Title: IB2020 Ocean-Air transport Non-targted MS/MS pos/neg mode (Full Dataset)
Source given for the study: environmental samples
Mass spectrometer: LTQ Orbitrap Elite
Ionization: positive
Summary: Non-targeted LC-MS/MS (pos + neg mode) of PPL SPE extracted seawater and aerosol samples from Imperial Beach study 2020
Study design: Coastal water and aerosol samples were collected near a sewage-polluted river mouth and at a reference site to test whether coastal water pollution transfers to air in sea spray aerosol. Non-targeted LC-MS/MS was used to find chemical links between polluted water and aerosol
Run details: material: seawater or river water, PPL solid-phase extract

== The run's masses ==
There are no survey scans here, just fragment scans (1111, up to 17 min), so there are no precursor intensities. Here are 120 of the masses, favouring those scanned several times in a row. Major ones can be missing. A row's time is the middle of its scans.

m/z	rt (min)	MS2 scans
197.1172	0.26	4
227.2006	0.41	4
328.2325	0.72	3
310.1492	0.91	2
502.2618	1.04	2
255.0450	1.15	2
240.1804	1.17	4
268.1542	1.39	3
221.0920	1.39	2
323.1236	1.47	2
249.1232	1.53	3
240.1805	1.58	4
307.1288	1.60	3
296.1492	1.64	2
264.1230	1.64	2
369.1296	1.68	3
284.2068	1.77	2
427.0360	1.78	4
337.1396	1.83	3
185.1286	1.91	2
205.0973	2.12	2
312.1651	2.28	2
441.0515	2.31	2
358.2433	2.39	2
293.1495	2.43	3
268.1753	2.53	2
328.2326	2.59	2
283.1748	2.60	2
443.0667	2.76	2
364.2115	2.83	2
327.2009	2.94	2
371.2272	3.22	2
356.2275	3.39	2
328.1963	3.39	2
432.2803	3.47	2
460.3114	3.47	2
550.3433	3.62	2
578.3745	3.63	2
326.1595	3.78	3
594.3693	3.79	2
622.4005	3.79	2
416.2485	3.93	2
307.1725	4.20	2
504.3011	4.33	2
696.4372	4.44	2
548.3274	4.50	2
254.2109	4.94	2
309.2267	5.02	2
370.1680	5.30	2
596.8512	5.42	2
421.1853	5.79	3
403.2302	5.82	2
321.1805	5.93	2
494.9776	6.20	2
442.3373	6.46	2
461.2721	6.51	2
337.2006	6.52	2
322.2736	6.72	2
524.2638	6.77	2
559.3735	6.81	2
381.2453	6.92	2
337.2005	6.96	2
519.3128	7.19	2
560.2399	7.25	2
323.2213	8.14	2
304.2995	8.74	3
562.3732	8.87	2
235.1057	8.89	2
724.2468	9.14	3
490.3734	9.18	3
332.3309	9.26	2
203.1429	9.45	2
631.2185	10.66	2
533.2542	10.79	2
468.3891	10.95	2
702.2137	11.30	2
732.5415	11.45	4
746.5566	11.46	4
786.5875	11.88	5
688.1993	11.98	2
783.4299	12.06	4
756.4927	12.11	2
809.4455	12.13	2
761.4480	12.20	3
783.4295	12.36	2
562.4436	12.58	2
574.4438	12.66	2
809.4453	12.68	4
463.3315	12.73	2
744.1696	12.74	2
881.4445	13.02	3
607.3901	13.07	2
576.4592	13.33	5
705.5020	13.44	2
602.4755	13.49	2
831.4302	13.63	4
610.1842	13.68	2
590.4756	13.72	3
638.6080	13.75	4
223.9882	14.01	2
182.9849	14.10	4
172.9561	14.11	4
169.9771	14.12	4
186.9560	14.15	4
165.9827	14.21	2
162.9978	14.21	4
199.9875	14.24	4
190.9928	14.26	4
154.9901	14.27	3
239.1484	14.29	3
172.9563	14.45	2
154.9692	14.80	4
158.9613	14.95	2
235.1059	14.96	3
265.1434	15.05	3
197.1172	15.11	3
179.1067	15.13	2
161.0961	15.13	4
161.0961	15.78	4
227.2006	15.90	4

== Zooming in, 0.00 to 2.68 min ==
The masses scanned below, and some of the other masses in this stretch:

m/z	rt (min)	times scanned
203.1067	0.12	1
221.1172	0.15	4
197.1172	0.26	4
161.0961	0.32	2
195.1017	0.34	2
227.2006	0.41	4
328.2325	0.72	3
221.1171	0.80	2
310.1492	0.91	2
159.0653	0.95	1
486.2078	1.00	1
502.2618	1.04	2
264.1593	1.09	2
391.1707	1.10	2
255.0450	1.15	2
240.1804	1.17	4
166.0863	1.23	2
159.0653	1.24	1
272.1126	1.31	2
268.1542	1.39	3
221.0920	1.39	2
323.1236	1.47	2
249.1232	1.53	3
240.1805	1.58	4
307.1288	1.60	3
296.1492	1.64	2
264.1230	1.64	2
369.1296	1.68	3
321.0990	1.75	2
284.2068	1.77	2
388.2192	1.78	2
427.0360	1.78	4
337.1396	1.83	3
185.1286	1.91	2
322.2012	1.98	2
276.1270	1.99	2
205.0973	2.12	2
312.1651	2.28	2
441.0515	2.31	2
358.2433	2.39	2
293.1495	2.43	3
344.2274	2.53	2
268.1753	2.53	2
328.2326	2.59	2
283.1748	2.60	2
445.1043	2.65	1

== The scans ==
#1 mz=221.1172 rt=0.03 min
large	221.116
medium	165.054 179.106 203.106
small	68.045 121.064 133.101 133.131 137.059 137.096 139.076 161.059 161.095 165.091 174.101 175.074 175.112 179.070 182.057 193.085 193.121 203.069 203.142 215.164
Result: Composition C13H17O3+; not identified further. Estimated probability 1.00.
Peak formulas, by exact mass:
- m/z 121.064 C8H9O+
- m/z 133.101 C10H13+ (loss of C3H4O3)
- m/z 137.059 C8H9O2+ (loss of C5H8O)
- m/z 137.096 C9H13O+ (loss of C4H4O2)
- m/z 161.059 C10H9O2+ (loss of C3H8O)
- m/z 161.095 C11H13O+ (loss of C2H4O2)
- m/z 165.054 C9H9O3+ (loss of C4H8)
- m/z 165.091 C10H13O2+ (loss of C3H4O)
- m/z 175.074 C11H11O2+ (loss of C2H6O)
- m/z 175.112 C12H15O+ (loss of CH2O2)
- m/z 179.070 C10H11O3+ (loss of C3H6)
- m/z 179.106 C11H15O2+ (loss of C2H2O)
- m/z 193.085 C11H13O3+ (loss of C2H4)
- m/z 193.121 C12H17O2+ (loss of CO)
- m/z 203.106 C13H15O2+ (loss of H2O)
- m/z 221.116 C13H17O3+ (precursor)

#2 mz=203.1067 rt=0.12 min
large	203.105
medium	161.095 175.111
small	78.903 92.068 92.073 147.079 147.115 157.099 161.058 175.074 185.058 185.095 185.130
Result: Composition C13H15O2+; not identified further. Estimated probability 1.00.
Peak formulas, by exact mass:
- m/z 147.079 C10H11O+ (loss of C3H4O)
- m/z 147.115 C11H15+ (loss of C2O2)
- m/z 161.058 C10H9O2+ (loss of C3H6)
- m/z 161.095 C11H13O+ (loss of C2H2O)
- m/z 175.074 C11H11O2+ (loss of C2H4)
- m/z 175.111 C12H15O+ (loss of CO)
- m/z 185.095 C13H13O+ (loss of H2O)
- m/z 203.105 C13H15O2+ (precursor)

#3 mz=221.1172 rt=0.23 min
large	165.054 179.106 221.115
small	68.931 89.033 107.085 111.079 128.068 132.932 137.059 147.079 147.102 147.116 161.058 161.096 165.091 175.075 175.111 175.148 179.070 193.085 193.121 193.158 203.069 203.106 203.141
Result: Composition C13H17O3+; not identified further. Estimated probability 1.00.
Peak formulas, by exact mass:
- m/z 107.085 C8H11+
- m/z 111.079 C7H11O+
- m/z 137.059 C8H9O2+ (loss of C5H8O)
- m/z 147.079 C10H11O+ (loss of C3H6O2)
- m/z 147.116 C11H15+ (loss of C2H2O3)
- m/z 161.058 C10H9O2+ (loss of C3H8O)
- m/z 161.096 C11H13O+ (loss of C2H4O2)
- m/z 165.054 C9H9O3+ (loss of C4H8)
- m/z 165.091 C10H13O2+ (loss of C3H4O)
- m/z 175.075 C11H11O2+ (loss of C2H6O)
- m/z 175.111 C12H15O+ (loss of CH2O2)
- m/z 179.070 C10H11O3+ (loss of C3H6)
- m/z 179.106 C11H15O2+ (loss of C2H2O)
- m/z 193.085 C11H13O3+ (loss of C2H4)
- m/z 193.121 C12H17O2+ (loss of CO)
- m/z 203.106 C13H15O2+ (loss of H2O)
- m/z 221.115 C13H17O3+ (precursor)

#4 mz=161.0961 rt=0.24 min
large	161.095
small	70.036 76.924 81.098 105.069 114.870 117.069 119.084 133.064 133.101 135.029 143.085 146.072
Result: Composition C11H13O+; not identified further. Estimated probability 1.00.
Peak formulas, by exact mass:
- m/z 105.069 C8H9+ (loss of C3H4O)
- m/z 117.069 C9H9+ (loss of C2H4O)
- m/z 119.084 C9H11+ (loss of C2H2O)
- m/z 133.064 C9H9O+ (loss of C2H4)
- m/z 133.101 C10H13+ (loss of CO)
- m/z 143.085 C11H11+ (loss of H2O)
- m/z 146.072 C10H10O+•
- m/z 161.095 C11H13O+ (precursor)

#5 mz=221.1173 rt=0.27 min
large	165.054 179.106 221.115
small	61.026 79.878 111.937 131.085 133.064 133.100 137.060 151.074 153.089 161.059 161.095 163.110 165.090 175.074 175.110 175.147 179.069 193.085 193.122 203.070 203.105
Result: Composition C13H17O3+; not identified further. Estimated probability 1.00.
Peak formulas, by exact mass:
- m/z 131.085 C10H11+ (loss of C3H6O3)
- m/z 133.064 C9H9O+ (loss of C4H8O2)
- m/z 133.100 C10H13+ (loss of C3H4O3)
- m/z 137.060 C8H9O2+ (loss of C5H8O)
- m/z 151.074 C9H11O2+ (loss of C4H6O)
- m/z 161.059 C10H9O2+ (loss of C3H8O)
- m/z 161.095 C11H13O+ (loss of C2H4O2)
- m/z 163.110 C11H15O+ (loss of C2H2O2)
- m/z 165.054 C9H9O3+ (loss of C4H8)
- m/z 165.090 C10H13O2+ (loss of C3H4O)
- m/z 175.074 C11H11O2+ (loss of C2H6O)
- m/z 175.110 C12H15O+ (loss of CH2O2)
- m/z 179.069 C10H11O3+ (loss of C3H6)
- m/z 179.106 C11H15O2+ (loss of C2H2O)
- m/z 193.085 C11H13O3+ (loss of C2H4)
- m/z 193.122 C12H17O2+ (loss of CO)
- m/z 203.105 C13H15O2+ (loss of H2O)
- m/z 221.115 C13H17O3+ (precursor)

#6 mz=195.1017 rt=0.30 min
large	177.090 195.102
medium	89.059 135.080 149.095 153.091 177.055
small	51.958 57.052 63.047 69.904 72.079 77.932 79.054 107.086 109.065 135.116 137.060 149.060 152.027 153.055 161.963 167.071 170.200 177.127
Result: Ion C11H15O3+, likely [M+H]+ of C11H14O3; structure open. Estimated probability 0.94.
Peak formulas, by exact mass:
- m/z 79.054 C6H7+
- m/z 107.086 C8H11+ (loss of C3H4O3)
- m/z 109.065 C7H9O+ (loss of C4H6O2)
- m/z 135.080 C9H11O+ (loss of C2H4O2)
- m/z 137.060 C8H9O2+ (loss of C3H6O)
- m/z 149.060 C9H9O2+ (loss of C2H6O)
- m/z 149.095 C10H13O+ (loss of CH2O2)
- m/z 153.055 C8H9O3+ (loss of C3H6)
- m/z 153.091 C9H13O2+ (loss of C2H2O)
- m/z 177.090 C11H13O2+ (loss of H2O)
- m/z 195.102 C11H15O3+ (precursor)

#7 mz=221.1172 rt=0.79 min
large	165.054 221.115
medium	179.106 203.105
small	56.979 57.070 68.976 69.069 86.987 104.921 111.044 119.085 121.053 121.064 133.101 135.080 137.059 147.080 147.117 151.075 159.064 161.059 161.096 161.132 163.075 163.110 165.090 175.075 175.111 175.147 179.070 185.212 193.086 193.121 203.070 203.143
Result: Composition C13H17O3+; not identified further. Estimated probability 1.00.
Peak formulas, by exact mass:
- m/z 111.044 C6H7O2+
- m/z 119.085 C9H11+
- m/z 133.101 C10H13+ (loss of C3H4O3)
- m/z 137.059 C8H9O2+ (loss of C5H8O)
- m/z 147.080 C10H11O+ (loss of C3H6O2)
- m/z 147.117 C11H15+ (loss of C2H2O3)
- m/z 151.075 C9H11O2+ (loss of C4H6O)
- m/z 161.059 C10H9O2+ (loss of C3H8O)
- m/z 161.096 C11H13O+ (loss of C2H4O2)
- m/z 163.075 C10H11O2+ (loss of C3H6O)
- m/z 163.110 C11H15O+ (loss of C2H2O2)
- m/z 165.054 C9H9O3+ (loss of C4H8)
- m/z 165.090 C10H13O2+ (loss of C3H4O)
- m/z 175.075 C11H11O2+ (loss of C2H6O)
- m/z 175.111 C12H15O+ (loss of CH2O2)
- m/z 179.070 C10H11O3+ (loss of C3H6)
- m/z 179.106 C11H15O2+ (loss of C2H2O)
- m/z 193.086 C11H13O3+ (loss of C2H4)
- m/z 193.121 C12H17O2+ (loss of CO)
- m/z 203.105 C13H15O2+ (loss of H2O)
- m/z 221.115 C13H17O3+ (precursor)

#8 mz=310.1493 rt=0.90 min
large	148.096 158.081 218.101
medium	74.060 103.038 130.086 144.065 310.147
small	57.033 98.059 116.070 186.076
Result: Composition C12H24NO8+; not identified further. Estimated probability 0.97.
Peak formulas, by exact mass:
- m/z 74.060 C3H8NO+
- m/z 103.038 C4H7O3+
- m/z 130.086 C6H12NO2+
- m/z 144.065 C6H10NO3+
- m/z 148.096 C6H14NO3+
- m/z 158.081 C7H12NO3+
- m/z 218.101 C9H16NO5+ (loss of C3H8O3)
- m/z 310.147 C12H24NO8+ (precursor)

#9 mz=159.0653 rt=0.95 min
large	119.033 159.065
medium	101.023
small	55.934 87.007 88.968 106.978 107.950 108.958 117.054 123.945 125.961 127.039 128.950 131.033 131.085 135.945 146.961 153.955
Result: Composition C7H11O4+; not identified further. Possibly formed in the source. Estimated probability 0.91.
Peak formulas, by exact mass:
- m/z 101.023 C4H5O3+ (loss of C3H6O)
- m/z 117.054 C5H9O3+ (loss of C2H2O)
- m/z 119.033 C4H7O4+ (loss of C3H4)
- m/z 159.065 C7H11O4+ (precursor)

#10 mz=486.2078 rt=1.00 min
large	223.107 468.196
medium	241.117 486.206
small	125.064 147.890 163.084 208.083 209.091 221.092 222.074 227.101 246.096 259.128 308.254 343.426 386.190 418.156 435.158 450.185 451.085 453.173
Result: Tentative composition C21H32N3O10+. Estimated probability 0.59.
Peak formulas, by exact mass:
- m/z 221.092 C11H13N2O3+
- m/z 223.107 C11H15N2O3+
- m/z 241.117 C11H17N2O4+
- m/z 259.128 C11H19N2O5+
- m/z 386.190 C17H28N3O7+
- m/z 450.185 C21H28N3O8+ (loss of 2 H2O)
- m/z 468.196 C21H30N3O9+ (loss of H2O)
- m/z 486.206 C21H32N3O10+ (precursor)

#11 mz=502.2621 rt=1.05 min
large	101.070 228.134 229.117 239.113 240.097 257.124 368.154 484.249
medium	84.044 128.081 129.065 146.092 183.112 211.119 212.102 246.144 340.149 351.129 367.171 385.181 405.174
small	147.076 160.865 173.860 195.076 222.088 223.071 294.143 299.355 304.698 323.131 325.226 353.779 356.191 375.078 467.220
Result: Ion C20H36N7O8+, likely [M+H]+ of C20H35N7O8; structure open. Estimated probability 0.93. Likely class: Polypeptides.
Peak formulas, by exact mass:
- m/z 84.044 C4H6NO+
- m/z 101.070 C4H9N2O+
- m/z 128.081 C5H10N3O+
- m/z 129.065 C5H9N2O2+
- m/z 146.092 C5H12N3O2+
- m/z 147.076 C5H11N2O3+
- m/z 183.112 C9H15N2O2+
- m/z 195.076 C9H11N2O3+
- m/z 211.119 C9H15N4O2+
- m/z 212.102 C9H14N3O3+
- m/z 228.134 C10H18N3O3+
- m/z 229.117 C10H17N2O4+
- m/z 239.113 C10H15N4O3+
- m/z 240.097 C10H14N3O4+
- m/z 246.144 C10H20N3O4+
- m/z 257.124 C10H17N4O4+
- m/z 294.143 C14H20N3O4+
- m/z 340.149 C15H22N3O6+
- m/z 356.191 C15H26N5O5+
- m/z 367.171 C15H23N6O5+
- m/z 368.154 C15H22N5O6+
- m/z 385.181 C15H25N6O6+
- m/z 405.174 C17H23N7O5+•
- m/z 484.249 C20H34N7O7+ (loss of H2O)
Chance of each structure for C20H35N7O8 [M+H]+:
- CC(C)C(NC(=O)C(CCC(N)=O)NC(=O)C(CCC(N)=O)NC(=O)C(N)CCC(N)=O)C(=O)O (in silico), p=17%
- something else, p=83%

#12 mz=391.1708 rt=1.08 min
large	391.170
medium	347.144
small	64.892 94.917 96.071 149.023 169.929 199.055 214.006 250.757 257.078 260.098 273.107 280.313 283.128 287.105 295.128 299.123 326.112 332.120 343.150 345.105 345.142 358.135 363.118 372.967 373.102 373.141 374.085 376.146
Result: Candidate ion formulas, none certain: C16H27N2O9+, score 0.46.

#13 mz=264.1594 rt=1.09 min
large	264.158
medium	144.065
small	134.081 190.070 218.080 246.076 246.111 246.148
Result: Composition C15H22NO3+; not identified further. Estimated probability 0.94.
Peak formulas, by exact mass:
- m/z 144.065 C6H10NO3+
- m/z 246.148 C15H20NO2+ (loss of H2O)
- m/z 264.158 C15H22NO3+ (precursor)

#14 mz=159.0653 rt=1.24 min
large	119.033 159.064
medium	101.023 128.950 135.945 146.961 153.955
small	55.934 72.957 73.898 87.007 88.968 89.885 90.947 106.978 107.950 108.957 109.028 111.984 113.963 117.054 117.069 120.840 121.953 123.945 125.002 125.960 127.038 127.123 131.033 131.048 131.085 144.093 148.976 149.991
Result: Tentative composition C7H11O4+. The call may need more than this one scan.

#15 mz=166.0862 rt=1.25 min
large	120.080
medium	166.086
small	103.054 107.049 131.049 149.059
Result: Ion C9H12NO2+, likely [M+H]+ of C9H11NO2; structure open. Estimated probability 1.00.
Peak formulas, by exact mass:
- m/z 120.080 C8H10N+ (loss of CH2O2)
- m/z 131.049 C9H7O+ (loss of H2O + NH3)
- m/z 166.086 C9H12NO2+ (precursor)
Chance of each structure:
- Cinnamic acid, O=C(O)C=Cc1ccccc1 as [M+NH4]+, p=18%
- Phenylalanine, NC(Cc1ccccc1)C(=O)O as [M+H]+, p=7%
- something else, p=75%

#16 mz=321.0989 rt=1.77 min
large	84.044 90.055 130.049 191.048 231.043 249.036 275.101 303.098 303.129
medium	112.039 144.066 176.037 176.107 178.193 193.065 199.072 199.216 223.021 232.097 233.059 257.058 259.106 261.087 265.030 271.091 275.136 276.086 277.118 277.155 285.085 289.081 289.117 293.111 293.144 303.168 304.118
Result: Fragments with one fitting formula: 130.049 C5H8NO3+, 112.039 C5H6NO2+, 90.055 C3H8NO2+, 84.044 C4H6NO+. Often a marker: 84.044 (glutamate or glutamine fragment); isomers are possible.

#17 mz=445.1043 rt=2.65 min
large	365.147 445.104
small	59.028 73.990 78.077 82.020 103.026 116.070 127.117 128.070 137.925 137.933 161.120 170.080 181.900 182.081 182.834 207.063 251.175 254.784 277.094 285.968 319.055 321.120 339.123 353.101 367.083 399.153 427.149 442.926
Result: Mass differences fit SO3 to 365.147. Fragments with one fitting formula: 170.080 C8H12NO3+.

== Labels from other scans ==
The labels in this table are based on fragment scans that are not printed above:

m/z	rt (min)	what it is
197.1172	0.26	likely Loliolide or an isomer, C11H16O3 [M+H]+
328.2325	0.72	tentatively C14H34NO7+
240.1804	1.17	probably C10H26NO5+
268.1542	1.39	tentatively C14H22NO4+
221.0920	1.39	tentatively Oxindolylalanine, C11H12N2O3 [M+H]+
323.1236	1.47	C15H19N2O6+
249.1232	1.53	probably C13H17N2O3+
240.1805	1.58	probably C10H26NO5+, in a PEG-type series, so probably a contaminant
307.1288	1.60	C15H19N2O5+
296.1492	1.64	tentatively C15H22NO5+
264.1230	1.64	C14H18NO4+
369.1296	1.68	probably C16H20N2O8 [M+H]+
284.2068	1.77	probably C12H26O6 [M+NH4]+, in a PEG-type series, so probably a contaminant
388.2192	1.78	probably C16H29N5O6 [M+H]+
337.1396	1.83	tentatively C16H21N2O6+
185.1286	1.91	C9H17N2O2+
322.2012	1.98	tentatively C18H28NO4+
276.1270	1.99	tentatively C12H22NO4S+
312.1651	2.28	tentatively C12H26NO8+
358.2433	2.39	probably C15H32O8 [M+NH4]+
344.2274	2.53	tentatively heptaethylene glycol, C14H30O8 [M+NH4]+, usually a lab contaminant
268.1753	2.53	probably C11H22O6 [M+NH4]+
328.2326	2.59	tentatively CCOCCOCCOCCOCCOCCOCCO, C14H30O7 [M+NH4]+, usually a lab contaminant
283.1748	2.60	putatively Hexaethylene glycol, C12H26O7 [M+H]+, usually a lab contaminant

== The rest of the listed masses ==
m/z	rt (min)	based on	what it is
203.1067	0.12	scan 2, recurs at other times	C13H15O2+ (perhaps background, or a peak's tail)
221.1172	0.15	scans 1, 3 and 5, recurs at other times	C13H17O3+ (perhaps background, or a peak's tail)
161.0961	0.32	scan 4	C11H13O+
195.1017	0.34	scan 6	probably C11H14O3 [M+H]+
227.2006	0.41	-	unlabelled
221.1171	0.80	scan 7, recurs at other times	C13H17O3+ (perhaps background, or a peak's tail)
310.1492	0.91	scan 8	C12H24NO8+
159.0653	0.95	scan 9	probably C7H11O4+
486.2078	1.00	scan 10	tentatively C21H32N3O10+
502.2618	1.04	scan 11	probably C20H35N7O8 [M+H]+
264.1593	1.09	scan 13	C15H22NO3+
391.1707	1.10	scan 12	unlabelled
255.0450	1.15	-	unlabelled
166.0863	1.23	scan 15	probably C9H11NO2 [M+H]+
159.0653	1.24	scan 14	tentatively C7H11O4+
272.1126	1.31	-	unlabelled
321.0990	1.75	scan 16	unlabelled
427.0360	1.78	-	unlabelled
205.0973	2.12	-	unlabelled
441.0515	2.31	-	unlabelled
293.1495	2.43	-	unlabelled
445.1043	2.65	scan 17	unlabelled